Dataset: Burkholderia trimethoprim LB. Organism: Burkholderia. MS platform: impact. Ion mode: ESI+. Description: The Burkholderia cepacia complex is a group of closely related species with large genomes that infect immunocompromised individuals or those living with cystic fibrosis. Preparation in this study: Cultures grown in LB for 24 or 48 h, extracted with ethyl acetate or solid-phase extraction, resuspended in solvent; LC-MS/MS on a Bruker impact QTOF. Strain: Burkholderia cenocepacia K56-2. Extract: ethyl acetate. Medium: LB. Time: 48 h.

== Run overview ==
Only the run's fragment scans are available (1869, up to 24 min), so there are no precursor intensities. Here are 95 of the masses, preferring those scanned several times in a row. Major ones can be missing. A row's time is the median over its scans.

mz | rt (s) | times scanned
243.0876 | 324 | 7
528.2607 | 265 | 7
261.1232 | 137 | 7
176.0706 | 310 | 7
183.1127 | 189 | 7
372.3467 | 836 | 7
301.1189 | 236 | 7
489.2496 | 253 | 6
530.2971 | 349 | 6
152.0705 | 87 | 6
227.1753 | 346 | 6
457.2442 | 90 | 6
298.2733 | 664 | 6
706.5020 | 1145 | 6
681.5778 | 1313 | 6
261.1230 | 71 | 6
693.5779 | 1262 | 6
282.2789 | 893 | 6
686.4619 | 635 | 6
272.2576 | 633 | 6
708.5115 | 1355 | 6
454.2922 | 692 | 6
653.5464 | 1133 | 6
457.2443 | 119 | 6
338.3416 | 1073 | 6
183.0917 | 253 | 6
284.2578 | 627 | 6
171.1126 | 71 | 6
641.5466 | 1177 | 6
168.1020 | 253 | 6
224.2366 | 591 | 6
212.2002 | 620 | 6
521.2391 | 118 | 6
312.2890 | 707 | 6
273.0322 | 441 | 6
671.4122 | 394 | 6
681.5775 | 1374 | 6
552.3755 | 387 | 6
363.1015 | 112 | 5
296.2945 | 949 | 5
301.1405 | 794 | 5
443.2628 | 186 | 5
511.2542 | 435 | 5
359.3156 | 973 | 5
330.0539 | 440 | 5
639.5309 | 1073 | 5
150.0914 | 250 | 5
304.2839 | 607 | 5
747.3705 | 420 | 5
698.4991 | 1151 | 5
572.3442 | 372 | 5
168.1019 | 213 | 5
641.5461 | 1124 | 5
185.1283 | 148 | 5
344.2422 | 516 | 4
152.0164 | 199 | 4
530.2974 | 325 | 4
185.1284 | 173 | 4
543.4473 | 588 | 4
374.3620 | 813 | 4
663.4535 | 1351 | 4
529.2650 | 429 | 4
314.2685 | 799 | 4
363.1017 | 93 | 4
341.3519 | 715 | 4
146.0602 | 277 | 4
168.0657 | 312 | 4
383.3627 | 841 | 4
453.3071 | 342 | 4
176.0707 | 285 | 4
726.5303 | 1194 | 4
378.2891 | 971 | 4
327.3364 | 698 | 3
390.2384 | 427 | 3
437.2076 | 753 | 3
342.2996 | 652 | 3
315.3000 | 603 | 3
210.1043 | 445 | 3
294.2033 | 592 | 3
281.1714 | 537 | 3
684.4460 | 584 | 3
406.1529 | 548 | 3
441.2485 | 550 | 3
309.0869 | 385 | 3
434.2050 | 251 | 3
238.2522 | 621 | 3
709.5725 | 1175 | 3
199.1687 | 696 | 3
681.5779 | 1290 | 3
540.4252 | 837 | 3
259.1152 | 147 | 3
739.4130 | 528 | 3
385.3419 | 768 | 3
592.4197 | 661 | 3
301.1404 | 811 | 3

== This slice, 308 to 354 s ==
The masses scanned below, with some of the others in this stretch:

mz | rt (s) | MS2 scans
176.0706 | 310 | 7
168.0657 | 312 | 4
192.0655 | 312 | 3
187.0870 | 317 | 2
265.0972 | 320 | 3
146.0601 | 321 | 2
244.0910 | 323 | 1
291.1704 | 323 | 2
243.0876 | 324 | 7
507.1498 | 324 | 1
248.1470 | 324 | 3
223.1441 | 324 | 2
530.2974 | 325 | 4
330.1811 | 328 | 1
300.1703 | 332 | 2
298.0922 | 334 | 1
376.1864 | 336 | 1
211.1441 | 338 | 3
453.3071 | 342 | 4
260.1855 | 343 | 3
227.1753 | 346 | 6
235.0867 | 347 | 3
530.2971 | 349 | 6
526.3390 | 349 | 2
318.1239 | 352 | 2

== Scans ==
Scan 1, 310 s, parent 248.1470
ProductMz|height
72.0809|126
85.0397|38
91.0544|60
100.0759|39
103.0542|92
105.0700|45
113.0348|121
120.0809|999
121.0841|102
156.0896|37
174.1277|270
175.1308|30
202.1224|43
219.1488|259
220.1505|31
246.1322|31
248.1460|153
Tentative composition C14H19N2O2+. What was isolated is the M+1 isotope of that ion. Confidence 0.70.

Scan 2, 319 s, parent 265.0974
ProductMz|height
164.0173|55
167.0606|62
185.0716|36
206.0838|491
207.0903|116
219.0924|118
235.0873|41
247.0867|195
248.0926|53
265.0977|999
Likely Perlolyrine, OCc1ccc(-c2nccc3c2[nH]c2ccccc23)o1 (C16H12N2O2, [M+H]+). Confidence 0.74.
Peak assignments:
  167.0606: C11H7N2+ (*c1nccc2c1[nH]c1ccccc12)
  185.0716: C11H9N2O+ (C5H4O lost)
  206.0838: C14H10N2+•
  207.0903: C14H11N2+ (C2H2O2 lost)
  219.0924: C15H11N2+ (CH2O2 lost)
  235.0873: C15H11N2O+ (CH2O lost)
  247.0867: C16H11N2O+ (H2O lost)
  265.0977: precursor
Ranked candidates for C16H12N2O2 [M+H]+:
  0.74 Perlolyrine, OCc1ccc(-c2nccc3c2[nH]c2ccccc23)o1
  0.26 something else

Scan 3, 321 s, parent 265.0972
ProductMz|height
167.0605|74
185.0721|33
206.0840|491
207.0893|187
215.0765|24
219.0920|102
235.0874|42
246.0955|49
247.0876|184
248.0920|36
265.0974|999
Likely Perlolyrine, OCc1ccc(-c2nccc3c2[nH]c2ccccc23)o1 (C16H12N2O2, [M+H]+). Confidence 0.74.
Peak assignments:
  167.0605: C11H7N2+ (*c1nccc2c1[nH]c1ccccc12)
  206.0840: C14H10N2+•
  219.0920: C15H11N2+ (CH2O2 lost)
  235.0874: C15H11N2O+ (CH2O lost)
  247.0876: C16H11N2O+ (H2O lost)
  265.0974: precursor
Ranked candidates for C16H12N2O2 [M+H]+:
  0.74 Perlolyrine, OCc1ccc(-c2nccc3c2[nH]c2ccccc23)o1
  0.26 something else

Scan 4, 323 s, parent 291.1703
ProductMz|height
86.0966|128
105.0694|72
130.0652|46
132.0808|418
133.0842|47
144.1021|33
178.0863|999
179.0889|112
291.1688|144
Ion C16H23N2O3+, likely [M+H]+ of C16H22N2O3; structure open. Confidence 0.99.
Peak assignments:
  86.0966: C5H12N+
  105.0694: C8H9+
  130.0652: C9H8N+
  132.0808: C9H10N+
  178.0863: C10H12NO2+
  291.1688: precursor
Ranked candidates for C16H22N2O3 [M+H]+:
  0.14 CCC(C)C(N)C(=O)N1Cc2ccccc2CC1C(=O)O
  0.12 CC(C)CC(N)C(=O)N1Cc2ccccc2CC1C(=O)O
  0.74 something else

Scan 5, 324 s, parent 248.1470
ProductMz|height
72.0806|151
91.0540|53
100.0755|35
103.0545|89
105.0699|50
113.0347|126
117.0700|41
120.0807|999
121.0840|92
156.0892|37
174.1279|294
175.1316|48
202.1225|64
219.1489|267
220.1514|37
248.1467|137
Tentative composition C14H19N2O2+. What was isolated is the M+1 isotope of that ion. Confidence 0.58.

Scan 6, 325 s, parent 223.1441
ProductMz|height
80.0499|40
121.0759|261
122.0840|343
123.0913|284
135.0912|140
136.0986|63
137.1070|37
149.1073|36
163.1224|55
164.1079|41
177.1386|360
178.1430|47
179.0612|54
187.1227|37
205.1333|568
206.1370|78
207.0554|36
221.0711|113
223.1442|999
Tentative composition C12H19N2O2+. Confidence 0.66.
Peak assignments:
  80.0499: C5H6N+
  121.0759: C7H9N2+
  122.0840: C7H10N2+•
  123.0913: C7H11N2+
  135.0912: C8H11N2+ (C4H8O2 lost)
  136.0986: C8H12N2+•
  137.1070: C8H13N2+ (C4H6O2 lost)
  149.1073: C9H13N2+ (C3H6O2 lost)
  163.1224: C10H15N2+ (C2H4O2 lost)
  164.1079: C10H14NO+ (C2H5NO lost)
  177.1386: C11H17N2+ (CH2O2 lost)
  187.1227: C12H15N2+ (2 H2O lost)
  205.1333: C12H17N2O+ (H2O lost)
  223.1442: precursor

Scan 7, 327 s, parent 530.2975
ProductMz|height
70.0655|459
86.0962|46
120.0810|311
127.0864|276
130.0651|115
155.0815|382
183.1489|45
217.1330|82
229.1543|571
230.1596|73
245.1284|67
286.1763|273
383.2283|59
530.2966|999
Tentatively CCC(C)C(NC(=O)C1CCCN1C(=O)CNC(=O)C1CCCN1C(=O)C(N)Cc1ccccc1)C(=O)O or a related isomer (C27H39N5O6, [M+H]+). Confidence 0.53. Likely class: Polypeptides.
Peak assignments:
  70.0655: C4H8N+
  86.0962: C5H12N+
  120.0810: C8H10N+
  127.0864: C6H11N2O+
  130.0651: C9H8N+
  155.0815: C7H11N2O2+
  183.1489: C10H19N2O+
  217.1330: C13H17N2O+
  229.1543: C11H21N2O3+
  245.1284: C14H17N2O2+
  286.1763: C13H24N3O4+
  383.2283: C18H31N4O5+
  530.2966: precursor
Ranked candidates for C27H39N5O6 [M+H]+:
  0.40 CCC(C)C(NC(=O)C1CCCN1C(=O)CNC(=O)C1CCCN1C(=O)C(N)Cc1ccccc1)C(=O)O
  0.04 CC(C)CC(NC(=O)C1CCCN1C(=O)CNC(=O)C1CCCN1C(=O)C(N)Cc1ccccc1)C(=O)O (in silico)
  0.56 something else

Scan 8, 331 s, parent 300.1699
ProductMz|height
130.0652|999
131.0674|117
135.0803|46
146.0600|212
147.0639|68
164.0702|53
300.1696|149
Ion C17H22N3O2+, likely [M+H]+ of C17H21N3O2; structure open. Confidence 0.86.
Peak assignments:
  130.0652: C9H8N+
  135.0803: C9H11O+
  146.0600: C9H8NO+
  164.0702: C9H10NO2+
  300.1696: precursor

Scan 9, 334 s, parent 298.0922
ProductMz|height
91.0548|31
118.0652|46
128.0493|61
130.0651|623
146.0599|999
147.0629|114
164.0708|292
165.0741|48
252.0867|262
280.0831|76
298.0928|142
Ion C13H16NO7+, likely [M+H]+ of C13H15NO7; structure open. Confidence 0.92.
Peak assignments:
  118.0652: C8H8N+
  128.0493: C9H6N+
  130.0651: C9H8N+
  146.0599: C9H8NO+
  164.0708: C9H10NO2+
  252.0867: C12H14NO5+ (CH2O2 lost)
  280.0831: C13H14NO6+ (H2O lost)
  298.0928: precursor
Ranked candidates for C13H15NO7 [M+H]+:
  0.15 O=C(O)CC(NC(Cc1ccc(O)cc1)C(=O)O)C(=O)O
  0.04 O=C(O)CC(O)C(=O)NC(Cc1ccc(O)cc1)C(=O)O
  0.81 something else

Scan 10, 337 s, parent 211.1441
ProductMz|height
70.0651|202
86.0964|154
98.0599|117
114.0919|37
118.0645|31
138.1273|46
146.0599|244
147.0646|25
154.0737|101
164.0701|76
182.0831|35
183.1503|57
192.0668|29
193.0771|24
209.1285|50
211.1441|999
Ion formula C11H19N2O2+; adduct and structure open. Confidence 1.00. Likely class: Carboxylic acids and derivatives.
Peak assignments:
  70.0651: C4H8N+
  86.0964: C5H12N+
  98.0599: C5H8NO+
  114.0919: C6H12NO+ (C5H7NO lost)
  118.0645: C8H8N+
  138.1273: C9H16N+ (C2H3NO2 lost)
  154.0737: C7H10N2O2+•
  211.1441: precursor

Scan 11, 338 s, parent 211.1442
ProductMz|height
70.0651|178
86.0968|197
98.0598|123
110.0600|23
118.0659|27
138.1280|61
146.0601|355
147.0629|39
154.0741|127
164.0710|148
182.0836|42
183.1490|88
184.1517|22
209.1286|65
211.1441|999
Ion formula C11H19N2O2+; adduct and structure open. Confidence 1.00. Likely class: Carboxylic acids and derivatives.
Peak assignments:
  70.0651: C4H8N+
  86.0968: C5H12N+
  98.0598: C5H8NO+
  110.0600: C6H8NO+
  118.0659: C8H8N+
  138.1280: C9H16N+ (C2H3NO2 lost)
  154.0741: C7H10N2O2+•
  183.1490: C10H19N2O+ (CO lost)
  211.1441: precursor

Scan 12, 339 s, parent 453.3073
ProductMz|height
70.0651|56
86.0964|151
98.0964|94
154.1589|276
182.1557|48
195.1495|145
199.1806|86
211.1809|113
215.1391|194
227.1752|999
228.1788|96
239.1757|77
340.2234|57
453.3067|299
Ion C23H41N4O5+, likely [M+H]+ of C23H40N4O5; structure open. Confidence 0.70.
Peak assignments:
  70.0651: C4H8N+
  86.0964: C5H12N+
  98.0964: C6H12N+
  154.1589: C10H20N+
  195.1495: C11H19N2O+
  199.1806: C11H23N2O+
  211.1809: C12H23N2O+
  215.1391: C10H19N2O3+
  227.1752: C12H23N2O2+
  239.1757: C13H23N2O2+
  340.2234: C17H30N3O4+
  453.3067: precursor

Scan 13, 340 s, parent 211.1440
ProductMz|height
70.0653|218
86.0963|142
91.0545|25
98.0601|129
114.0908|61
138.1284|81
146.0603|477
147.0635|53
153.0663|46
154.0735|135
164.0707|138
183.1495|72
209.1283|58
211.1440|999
Ion formula C11H19N2O2+; adduct and structure open. Confidence 1.00. Likely class: Carboxylic acids and derivatives.
Peak assignments:
  70.0653: C4H8N+
  86.0963: C5H12N+
  91.0545: C7H7+
  98.0601: C5H8NO+
  114.0908: C6H12NO+ (C5H7NO lost)
  138.1284: C9H16N+ (C2H3NO2 lost)
  153.0663: C7H9N2O2+ (C4H10 lost)
  154.0735: C7H10N2O2+•
  183.1495: C10H19N2O+ (CO lost)
  211.1440: precursor

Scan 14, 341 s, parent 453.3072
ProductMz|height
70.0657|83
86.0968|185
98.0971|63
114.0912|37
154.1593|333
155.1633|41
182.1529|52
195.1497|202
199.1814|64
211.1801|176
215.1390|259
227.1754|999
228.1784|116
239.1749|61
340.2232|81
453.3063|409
Ion C23H41N4O5+, likely [M+H]+ of C23H40N4O5; structure open. Confidence 0.70.
Peak assignments:
  70.0657: C4H8N+
  86.0968: C5H12N+
  98.0971: C6H12N+
  154.1593: C10H20N+
  182.1529: C11H20NO+
  195.1497: C11H19N2O+
  199.1814: C11H23N2O+
  211.1801: C12H23N2O+
  215.1390: C10H19N2O3+
  227.1754: C12H23N2O2+
  239.1749: C13H23N2O2+
  340.2232: C17H30N3O4+
  453.3063: precursor

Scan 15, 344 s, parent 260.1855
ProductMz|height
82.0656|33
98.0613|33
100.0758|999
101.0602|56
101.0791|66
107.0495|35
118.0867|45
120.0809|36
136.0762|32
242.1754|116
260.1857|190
Ion formula C13H26NO4+; adduct and structure open. Confidence 1.00.
Peak assignments:
  100.0758: C5H10NO+
  101.0602: C5H9O2+
  118.0867: C5H12NO2+
  242.1754: C13H24NO3+ (H2O lost)
  260.1857: precursor

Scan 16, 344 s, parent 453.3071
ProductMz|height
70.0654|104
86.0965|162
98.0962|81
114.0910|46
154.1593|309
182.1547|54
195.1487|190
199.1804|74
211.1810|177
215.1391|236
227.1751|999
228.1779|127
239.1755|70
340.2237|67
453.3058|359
Ion C23H41N4O5+, likely [M+H]+ of C23H40N4O5; structure open. Confidence 0.70.
Peak assignments:
  70.0654: C4H8N+
  86.0965: C5H12N+
  98.0962: C6H12N+
  114.0910: C6H12NO+
  154.1593: C10H20N+
  182.1547: C11H20NO+
  195.1487: C11H19N2O+
  199.1804: C11H23N2O+
  211.1810: C12H23N2O+
  215.1391: C10H19N2O3+
  227.1751: C12H23N2O2+
  239.1755: C13H23N2O2+
  340.2237: C17H30N3O4+
  453.3058: precursor

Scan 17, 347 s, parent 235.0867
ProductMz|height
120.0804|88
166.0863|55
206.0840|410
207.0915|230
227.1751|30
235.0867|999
Ion C15H11N2O+, likely [M+H]+ of C15H10N2O; structure open. Confidence 0.97.
Peak assignments:
  206.0840: C14H10N2+•
  207.0915: C14H11N2+ (CO lost)
  235.0867: precursor

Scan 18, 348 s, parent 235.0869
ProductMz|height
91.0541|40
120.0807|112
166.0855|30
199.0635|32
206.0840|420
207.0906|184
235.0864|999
Ion C15H11N2O+, likely [M+H]+ of C15H10N2O; structure open. This scan alone may not settle the call. Confidence 0.92.
Peak assignments:
  91.0541: C7H7+
  206.0840: C14H10N2+•
  207.0906: C14H11N2+ (CO lost)
  235.0864: precursor

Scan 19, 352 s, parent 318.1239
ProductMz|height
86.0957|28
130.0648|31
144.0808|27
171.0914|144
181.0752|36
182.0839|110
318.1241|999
Tentative composition C19H16N3O2+. Confidence 0.75.
Peak assignments:
  130.0648: C9H8N+
  144.0808: C10H10N+
  171.0914: C11H11N2+
  181.0752: C12H9N2+
  182.0839: C12H10N2+•
  318.1241: precursor

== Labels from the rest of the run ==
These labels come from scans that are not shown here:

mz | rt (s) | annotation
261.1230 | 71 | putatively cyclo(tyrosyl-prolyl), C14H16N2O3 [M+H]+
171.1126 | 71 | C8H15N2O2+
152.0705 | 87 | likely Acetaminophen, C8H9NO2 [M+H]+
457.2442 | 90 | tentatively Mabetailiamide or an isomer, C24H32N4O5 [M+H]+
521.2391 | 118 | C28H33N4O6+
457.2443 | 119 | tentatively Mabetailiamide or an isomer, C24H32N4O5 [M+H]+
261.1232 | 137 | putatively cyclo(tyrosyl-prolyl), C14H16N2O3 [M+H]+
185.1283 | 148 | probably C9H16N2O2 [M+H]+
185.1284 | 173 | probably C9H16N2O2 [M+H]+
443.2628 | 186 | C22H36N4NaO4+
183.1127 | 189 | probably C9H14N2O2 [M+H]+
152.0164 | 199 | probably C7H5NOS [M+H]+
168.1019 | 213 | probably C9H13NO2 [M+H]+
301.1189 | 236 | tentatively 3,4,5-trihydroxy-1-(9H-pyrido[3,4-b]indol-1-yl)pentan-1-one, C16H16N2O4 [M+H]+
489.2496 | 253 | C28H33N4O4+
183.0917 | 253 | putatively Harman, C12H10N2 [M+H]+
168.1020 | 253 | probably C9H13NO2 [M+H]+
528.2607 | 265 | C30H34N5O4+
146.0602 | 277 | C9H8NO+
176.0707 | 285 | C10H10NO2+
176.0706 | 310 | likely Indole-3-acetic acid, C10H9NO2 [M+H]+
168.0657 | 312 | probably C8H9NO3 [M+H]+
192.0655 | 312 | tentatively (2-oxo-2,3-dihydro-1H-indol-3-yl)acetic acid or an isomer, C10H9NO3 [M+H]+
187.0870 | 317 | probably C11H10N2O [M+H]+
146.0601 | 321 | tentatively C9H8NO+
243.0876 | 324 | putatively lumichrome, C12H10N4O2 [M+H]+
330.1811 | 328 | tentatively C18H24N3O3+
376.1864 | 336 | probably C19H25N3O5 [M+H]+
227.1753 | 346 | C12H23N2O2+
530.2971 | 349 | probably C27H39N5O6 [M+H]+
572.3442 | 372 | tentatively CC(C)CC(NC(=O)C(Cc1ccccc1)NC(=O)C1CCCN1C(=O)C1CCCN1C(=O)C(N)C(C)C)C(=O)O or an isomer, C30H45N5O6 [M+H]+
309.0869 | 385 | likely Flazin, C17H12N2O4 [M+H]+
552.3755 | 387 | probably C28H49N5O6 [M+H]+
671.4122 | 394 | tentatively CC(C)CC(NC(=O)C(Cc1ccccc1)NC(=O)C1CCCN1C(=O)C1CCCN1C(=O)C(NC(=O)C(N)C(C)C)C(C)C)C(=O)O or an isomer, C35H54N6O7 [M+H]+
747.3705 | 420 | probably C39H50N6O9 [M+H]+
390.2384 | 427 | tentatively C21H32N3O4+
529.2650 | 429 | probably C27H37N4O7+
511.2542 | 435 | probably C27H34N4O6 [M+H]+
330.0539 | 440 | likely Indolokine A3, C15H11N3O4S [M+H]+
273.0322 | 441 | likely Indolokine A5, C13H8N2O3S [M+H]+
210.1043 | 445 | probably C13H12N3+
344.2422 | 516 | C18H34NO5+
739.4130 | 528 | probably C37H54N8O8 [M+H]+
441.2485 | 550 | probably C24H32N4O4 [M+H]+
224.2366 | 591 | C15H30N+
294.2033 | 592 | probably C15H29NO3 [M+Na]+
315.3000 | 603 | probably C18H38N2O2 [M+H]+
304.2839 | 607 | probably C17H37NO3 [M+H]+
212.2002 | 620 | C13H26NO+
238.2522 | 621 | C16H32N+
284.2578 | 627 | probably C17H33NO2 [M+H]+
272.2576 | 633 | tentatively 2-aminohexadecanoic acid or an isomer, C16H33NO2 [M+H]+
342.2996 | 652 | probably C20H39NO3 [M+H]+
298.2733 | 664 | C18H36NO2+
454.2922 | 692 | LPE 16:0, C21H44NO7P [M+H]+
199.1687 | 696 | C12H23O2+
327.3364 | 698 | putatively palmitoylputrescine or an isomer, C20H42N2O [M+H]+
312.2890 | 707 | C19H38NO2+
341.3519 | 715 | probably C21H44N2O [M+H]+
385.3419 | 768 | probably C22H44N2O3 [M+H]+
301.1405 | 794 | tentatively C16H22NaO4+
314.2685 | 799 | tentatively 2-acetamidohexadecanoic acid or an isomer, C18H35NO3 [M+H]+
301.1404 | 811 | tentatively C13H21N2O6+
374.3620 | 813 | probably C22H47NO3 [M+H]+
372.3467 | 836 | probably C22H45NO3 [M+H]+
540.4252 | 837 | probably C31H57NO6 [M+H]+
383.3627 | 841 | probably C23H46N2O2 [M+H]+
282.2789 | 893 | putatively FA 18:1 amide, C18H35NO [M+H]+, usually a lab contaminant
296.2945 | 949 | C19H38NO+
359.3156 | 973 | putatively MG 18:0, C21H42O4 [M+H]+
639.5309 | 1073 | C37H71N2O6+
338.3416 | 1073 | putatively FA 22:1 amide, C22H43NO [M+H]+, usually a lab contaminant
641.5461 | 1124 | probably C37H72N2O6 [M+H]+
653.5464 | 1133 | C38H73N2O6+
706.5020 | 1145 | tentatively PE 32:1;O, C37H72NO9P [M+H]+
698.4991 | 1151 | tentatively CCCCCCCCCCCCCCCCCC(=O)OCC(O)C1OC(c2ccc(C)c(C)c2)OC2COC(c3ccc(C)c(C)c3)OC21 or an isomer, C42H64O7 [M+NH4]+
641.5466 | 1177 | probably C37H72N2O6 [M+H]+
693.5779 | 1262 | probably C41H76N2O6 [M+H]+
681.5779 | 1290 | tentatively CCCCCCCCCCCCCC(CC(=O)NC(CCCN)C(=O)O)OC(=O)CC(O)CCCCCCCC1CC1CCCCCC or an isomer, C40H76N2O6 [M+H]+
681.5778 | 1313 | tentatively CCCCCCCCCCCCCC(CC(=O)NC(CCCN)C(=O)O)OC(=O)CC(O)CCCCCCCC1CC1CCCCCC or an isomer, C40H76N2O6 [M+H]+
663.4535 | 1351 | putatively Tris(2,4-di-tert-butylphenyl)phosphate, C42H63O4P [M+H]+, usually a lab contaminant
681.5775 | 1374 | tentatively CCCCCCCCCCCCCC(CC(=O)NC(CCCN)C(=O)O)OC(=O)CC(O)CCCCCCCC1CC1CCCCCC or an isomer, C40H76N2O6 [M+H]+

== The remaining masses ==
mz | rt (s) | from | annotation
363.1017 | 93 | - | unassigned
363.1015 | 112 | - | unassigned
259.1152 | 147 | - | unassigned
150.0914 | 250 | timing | probably [M+H-H2O]+ of the molecule that gives 168.1020 (C9H13NO2)
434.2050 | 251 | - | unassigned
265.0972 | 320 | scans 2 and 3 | likely Perlolyrine, C16H12N2O2 [M+H]+
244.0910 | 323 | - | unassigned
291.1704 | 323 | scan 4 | probably C16H22N2O3 [M+H]+
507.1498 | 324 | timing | probably [2M+Na]+ of the molecule that gives 243.0876 (putatively lumichrome)
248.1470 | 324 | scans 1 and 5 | perhaps an isotope peak of C14H19N2O2+
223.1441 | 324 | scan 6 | tentatively C12H19N2O2+
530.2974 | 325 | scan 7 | tentatively CCC(C)C(NC(=O)C1CCCN1C(=O)CNC(=O)C1CCCN1C(=O)C(N)Cc1ccccc1)C(=O)O or an isomer, C27H39N5O6 [M+H]+
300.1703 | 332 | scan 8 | probably C17H21N3O2 [M+H]+
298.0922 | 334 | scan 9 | probably C13H15NO7 [M+H]+
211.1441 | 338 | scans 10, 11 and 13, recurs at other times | C11H19N2O2+ (perhaps background, or a peak's tail)
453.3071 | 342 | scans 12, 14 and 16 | probably C23H40N4O5 [M+H]+
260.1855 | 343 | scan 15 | C13H26NO4+
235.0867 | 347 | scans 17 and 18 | probably C15H10N2O [M+H]+
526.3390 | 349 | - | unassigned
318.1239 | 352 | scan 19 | tentatively C19H16N3O2+
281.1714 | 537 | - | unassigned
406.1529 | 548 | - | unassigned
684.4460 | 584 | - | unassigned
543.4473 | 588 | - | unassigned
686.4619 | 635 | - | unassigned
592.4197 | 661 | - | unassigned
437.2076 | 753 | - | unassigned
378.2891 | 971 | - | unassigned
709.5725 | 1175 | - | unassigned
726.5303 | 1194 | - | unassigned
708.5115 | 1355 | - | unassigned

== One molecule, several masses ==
- At 253 s, 2 masses probably come from one molecule, C9H13NO2: 168.1020 [M+H]+ and 150.0914 [M+H-H2O]+.
- At 324 s, 2 masses probably come from one molecule, putatively lumichrome (C12H10N4O2): 243.0876 [M+H]+ and 507.1498 [2M+Na]+.